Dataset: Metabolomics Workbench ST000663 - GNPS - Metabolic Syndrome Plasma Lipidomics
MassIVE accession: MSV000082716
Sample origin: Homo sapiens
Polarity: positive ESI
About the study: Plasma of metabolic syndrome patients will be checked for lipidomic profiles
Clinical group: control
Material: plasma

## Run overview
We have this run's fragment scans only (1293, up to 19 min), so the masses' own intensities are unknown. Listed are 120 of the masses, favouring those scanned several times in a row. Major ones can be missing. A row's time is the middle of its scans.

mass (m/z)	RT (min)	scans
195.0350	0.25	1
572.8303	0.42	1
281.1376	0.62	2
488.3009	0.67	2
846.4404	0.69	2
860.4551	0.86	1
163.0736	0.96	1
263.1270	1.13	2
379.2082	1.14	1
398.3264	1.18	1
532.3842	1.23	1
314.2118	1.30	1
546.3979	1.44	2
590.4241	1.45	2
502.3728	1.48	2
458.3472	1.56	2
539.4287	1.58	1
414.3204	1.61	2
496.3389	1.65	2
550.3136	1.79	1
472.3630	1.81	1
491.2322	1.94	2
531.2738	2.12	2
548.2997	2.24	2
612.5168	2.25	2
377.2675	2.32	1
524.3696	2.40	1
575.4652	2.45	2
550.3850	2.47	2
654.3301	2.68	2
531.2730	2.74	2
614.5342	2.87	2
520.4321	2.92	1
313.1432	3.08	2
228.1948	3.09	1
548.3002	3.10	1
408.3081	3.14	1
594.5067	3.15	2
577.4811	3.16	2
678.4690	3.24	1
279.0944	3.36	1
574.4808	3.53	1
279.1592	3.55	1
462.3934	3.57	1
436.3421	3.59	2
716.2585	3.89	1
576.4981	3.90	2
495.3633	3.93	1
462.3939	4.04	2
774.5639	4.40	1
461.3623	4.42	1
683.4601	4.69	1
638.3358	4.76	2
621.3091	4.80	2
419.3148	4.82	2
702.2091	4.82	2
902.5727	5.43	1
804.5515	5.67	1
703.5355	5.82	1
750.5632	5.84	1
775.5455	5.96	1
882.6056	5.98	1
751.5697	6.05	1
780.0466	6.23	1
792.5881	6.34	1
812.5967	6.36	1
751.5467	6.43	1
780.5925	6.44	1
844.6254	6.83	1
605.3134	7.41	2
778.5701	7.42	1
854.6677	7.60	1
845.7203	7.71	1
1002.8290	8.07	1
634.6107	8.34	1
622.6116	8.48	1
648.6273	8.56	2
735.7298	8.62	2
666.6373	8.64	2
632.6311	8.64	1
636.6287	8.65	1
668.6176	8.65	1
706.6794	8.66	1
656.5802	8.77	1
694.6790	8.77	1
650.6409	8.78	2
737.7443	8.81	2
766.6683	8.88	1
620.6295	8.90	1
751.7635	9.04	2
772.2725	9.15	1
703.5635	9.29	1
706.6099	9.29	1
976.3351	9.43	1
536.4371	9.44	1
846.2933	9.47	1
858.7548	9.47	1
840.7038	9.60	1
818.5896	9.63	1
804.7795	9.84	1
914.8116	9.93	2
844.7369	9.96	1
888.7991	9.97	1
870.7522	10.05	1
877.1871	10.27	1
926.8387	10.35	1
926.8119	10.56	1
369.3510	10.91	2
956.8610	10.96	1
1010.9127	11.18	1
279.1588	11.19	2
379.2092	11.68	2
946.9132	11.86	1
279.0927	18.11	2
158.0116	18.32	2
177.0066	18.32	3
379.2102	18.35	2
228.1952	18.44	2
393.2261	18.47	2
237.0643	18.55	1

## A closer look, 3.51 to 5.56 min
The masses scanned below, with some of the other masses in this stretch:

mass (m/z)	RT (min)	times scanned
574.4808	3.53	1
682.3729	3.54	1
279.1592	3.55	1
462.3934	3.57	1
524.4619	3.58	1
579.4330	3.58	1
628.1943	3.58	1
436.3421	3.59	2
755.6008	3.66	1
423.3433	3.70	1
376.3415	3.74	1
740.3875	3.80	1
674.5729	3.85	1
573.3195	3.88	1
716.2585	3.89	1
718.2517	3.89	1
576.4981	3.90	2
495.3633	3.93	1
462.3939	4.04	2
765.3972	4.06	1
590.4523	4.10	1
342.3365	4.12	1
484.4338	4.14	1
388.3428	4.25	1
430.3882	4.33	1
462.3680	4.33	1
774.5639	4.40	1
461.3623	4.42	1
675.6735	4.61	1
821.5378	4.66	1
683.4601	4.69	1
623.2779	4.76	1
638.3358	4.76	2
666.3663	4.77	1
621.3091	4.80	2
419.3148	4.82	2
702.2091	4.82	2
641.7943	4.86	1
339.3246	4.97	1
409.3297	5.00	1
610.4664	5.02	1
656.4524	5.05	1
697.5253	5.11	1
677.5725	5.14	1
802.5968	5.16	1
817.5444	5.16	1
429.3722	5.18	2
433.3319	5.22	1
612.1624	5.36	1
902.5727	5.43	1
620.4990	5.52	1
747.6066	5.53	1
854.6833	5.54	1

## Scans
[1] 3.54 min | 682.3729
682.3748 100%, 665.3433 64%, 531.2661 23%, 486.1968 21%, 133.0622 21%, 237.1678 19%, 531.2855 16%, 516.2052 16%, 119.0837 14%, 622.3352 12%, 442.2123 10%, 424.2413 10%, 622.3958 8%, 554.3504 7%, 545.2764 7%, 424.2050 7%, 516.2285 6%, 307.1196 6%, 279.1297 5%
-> No annotation.

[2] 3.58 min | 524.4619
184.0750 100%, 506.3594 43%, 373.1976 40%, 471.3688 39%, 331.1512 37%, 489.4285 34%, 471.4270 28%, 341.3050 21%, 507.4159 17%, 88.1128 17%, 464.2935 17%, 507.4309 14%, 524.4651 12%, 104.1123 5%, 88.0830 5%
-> Neutral losses: H2O + NH3 to 489.4285. Low-mass fragments fit 88.1128 C5H14N+.

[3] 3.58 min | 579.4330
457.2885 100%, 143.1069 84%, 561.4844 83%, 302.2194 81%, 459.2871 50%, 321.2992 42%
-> Tentative composition C36H60NaO4+. Another ion of the same compound would help confirm this.

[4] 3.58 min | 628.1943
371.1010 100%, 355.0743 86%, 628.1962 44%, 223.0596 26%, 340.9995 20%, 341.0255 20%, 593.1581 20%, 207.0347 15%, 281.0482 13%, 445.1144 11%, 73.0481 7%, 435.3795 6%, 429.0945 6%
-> Reads as siloxane background ion.

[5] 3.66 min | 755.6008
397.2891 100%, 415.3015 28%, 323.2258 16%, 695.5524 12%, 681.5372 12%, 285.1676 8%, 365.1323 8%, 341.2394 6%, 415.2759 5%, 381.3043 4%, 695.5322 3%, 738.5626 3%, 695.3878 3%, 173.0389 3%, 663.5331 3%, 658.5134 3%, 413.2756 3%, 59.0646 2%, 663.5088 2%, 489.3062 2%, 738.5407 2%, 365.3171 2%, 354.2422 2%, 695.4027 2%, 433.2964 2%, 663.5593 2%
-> Candidate ion formulas, none certain: C43H84N2O6P+, score 0.13.

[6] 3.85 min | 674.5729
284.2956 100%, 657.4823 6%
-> Candidate ion formulas, none certain: C42H76NO5+, score 0.12.

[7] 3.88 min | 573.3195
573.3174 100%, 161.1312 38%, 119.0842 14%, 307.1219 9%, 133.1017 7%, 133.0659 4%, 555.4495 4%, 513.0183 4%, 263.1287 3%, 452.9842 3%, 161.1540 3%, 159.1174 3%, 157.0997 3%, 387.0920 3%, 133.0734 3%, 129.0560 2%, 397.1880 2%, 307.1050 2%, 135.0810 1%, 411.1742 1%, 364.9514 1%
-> Low-mass fragments fit 161.1540 C9H21O2+, 159.1174 C12H15+, 133.1017 C10H13+.

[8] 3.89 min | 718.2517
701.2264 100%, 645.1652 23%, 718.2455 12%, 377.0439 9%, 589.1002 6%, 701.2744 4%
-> Neutral losses: NH3 to 701.2264. Candidate ion formulas, none certain: C31H44NO18+, score 0.58; C29H45NNaO18+, score 0.19; C32H42F2NO15+, score 0.13. The first would be C31H40O18 as [M+NH4]+. If C31H44NO18+: fragments: 701.2264 C31H41O18+, 645.1652 C27H33O18+, 589.1002 C23H25O18+.

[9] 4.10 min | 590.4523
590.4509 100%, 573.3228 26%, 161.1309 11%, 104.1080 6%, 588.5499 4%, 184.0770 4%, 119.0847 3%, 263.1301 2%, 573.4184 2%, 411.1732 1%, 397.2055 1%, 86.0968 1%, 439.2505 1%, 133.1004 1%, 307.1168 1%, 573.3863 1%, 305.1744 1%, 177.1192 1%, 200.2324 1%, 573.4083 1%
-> Low-mass fragments fit 104.1080 C5H14NO+, 86.0968 C5H12N+. Possible markers: 104.1080 (choline).

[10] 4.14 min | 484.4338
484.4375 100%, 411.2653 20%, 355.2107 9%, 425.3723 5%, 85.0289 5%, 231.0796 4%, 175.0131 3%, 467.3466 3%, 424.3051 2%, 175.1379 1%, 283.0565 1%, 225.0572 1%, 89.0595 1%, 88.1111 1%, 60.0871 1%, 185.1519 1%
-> Tentative composition C29H58NO4+. This scan alone may not settle the call.

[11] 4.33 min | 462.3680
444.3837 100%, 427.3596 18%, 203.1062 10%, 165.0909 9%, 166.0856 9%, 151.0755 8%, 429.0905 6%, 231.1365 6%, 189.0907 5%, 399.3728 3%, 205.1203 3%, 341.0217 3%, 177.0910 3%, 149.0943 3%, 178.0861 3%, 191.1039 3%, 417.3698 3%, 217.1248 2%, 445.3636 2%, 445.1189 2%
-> Tentative composition C25H53NO4P+. Some main peaks are unassigned, so the spectrum may be mixed.

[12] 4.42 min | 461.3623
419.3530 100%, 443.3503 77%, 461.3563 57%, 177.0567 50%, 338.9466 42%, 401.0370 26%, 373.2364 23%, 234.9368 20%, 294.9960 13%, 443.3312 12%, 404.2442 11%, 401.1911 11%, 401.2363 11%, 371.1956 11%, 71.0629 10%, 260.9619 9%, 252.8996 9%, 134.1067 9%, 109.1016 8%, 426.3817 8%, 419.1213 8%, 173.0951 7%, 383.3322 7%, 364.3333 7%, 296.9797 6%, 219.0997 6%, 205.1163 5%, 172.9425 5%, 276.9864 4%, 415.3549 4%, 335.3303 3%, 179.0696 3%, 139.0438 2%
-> Neutral losses: C2H2O to 419.3530. Low-mass fragments fit 109.1016 C8H13+.

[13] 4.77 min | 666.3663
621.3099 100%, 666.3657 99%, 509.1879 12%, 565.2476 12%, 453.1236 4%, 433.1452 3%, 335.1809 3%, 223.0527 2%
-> Neutral losses: C2H7N to 621.3099. Candidate ion formulas, none certain: C31H56NO14+, score 0.33.

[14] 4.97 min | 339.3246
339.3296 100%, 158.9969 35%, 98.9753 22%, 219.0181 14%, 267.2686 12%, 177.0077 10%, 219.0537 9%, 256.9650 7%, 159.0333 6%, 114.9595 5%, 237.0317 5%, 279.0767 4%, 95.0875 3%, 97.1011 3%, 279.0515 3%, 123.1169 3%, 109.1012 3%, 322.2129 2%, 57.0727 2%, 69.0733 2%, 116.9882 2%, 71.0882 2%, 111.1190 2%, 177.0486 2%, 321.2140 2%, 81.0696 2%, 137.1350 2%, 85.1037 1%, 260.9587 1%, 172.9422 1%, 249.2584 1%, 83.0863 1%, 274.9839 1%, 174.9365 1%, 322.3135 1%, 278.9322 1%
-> Low-mass fragments fit 123.1169 C9H15+, 109.1012 C8H13+, 97.1011 C7H13+.

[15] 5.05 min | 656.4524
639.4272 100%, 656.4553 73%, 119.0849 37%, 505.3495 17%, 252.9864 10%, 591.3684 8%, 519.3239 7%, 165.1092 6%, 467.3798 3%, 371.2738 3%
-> Neutral losses: NH3 to 639.4272. Low-mass fragments fit 119.0849 C9H11+.

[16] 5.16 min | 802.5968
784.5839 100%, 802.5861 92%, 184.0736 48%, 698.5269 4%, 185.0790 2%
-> Likely formula C44H84NO9P ([M+H]+, ion C44H85NO9P+). Class: Glycerophospholipids.
Assigned peaks: 184.0736: C5H15NO4P+ | 784.5839: C44H83NO8P+ (loss of H2O) | 802.5861: precursor

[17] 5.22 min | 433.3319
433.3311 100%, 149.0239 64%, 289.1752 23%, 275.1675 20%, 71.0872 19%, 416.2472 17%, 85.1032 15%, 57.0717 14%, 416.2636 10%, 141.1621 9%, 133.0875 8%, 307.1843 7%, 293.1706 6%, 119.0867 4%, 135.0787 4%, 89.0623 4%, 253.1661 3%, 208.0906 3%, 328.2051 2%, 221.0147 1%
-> Composition C27H45O4+; not identified further. This scan alone may not settle the call.

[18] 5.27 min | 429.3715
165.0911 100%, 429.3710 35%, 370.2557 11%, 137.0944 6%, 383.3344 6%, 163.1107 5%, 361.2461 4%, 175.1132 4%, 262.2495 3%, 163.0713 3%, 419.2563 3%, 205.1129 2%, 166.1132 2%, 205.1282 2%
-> Tentative composition C29H49O2+.
Assigned peaks: 163.1107: C11H15O+ | 165.0911: C10H13O2+ | 429.3710: precursor

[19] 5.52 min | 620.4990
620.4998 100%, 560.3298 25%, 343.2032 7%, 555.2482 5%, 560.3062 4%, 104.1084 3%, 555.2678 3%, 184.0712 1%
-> Tentative composition C34H71NO6P+.

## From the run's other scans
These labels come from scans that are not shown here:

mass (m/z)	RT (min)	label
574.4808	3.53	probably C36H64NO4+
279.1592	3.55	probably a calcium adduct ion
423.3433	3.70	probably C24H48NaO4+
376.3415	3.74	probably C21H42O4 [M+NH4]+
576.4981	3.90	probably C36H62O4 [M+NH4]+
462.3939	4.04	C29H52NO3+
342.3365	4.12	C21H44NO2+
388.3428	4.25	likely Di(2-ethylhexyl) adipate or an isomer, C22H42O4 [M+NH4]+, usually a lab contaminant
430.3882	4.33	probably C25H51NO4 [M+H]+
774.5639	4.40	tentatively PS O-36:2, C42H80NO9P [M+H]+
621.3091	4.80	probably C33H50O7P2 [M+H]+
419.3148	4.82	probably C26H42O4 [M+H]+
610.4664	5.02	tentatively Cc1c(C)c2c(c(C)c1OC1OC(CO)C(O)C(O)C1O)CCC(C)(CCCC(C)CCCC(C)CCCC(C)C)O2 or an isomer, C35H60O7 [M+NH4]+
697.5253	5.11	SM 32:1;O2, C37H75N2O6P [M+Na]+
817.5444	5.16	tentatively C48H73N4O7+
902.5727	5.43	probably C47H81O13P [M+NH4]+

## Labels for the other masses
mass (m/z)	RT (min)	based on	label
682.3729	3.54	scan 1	not assigned
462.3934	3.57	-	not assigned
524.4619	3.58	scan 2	not assigned
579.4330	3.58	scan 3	tentatively C36H60NaO4+
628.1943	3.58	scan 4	probably a siloxane background ion
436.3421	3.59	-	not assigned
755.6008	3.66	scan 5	not assigned
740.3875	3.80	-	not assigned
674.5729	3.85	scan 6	not assigned
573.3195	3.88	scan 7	not assigned
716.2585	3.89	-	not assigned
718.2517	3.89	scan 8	not assigned
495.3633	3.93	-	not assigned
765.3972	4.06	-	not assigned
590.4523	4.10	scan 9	not assigned
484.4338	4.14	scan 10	tentatively C29H58NO4+
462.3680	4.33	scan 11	tentatively C25H53NO4P+ (the spectrum may be mixed)
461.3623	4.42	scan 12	not assigned
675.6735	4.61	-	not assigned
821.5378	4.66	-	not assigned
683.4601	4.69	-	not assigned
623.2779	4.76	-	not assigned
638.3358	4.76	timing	probably [M+NH4]+ of the molecule that gives 621.3091 (C33H50O7P2)
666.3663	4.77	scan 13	not assigned
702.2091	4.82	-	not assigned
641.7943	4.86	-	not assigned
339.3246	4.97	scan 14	not assigned
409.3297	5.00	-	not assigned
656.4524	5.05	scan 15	not assigned
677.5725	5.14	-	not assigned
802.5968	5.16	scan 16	probably C44H84NO9P [M+H]+
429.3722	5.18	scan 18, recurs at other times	tentatively C29H49O2+ (perhaps background, or a peak's tail)
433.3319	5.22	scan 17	probably C27H45O4+
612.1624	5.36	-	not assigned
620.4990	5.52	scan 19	tentatively C34H71NO6P+
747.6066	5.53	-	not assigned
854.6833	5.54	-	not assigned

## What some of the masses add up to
- At 4.80 min, 2 masses probably come from one molecule, C33H50O7P2: 621.3091 [M+H]+ and 638.3358 [M+NH4]+.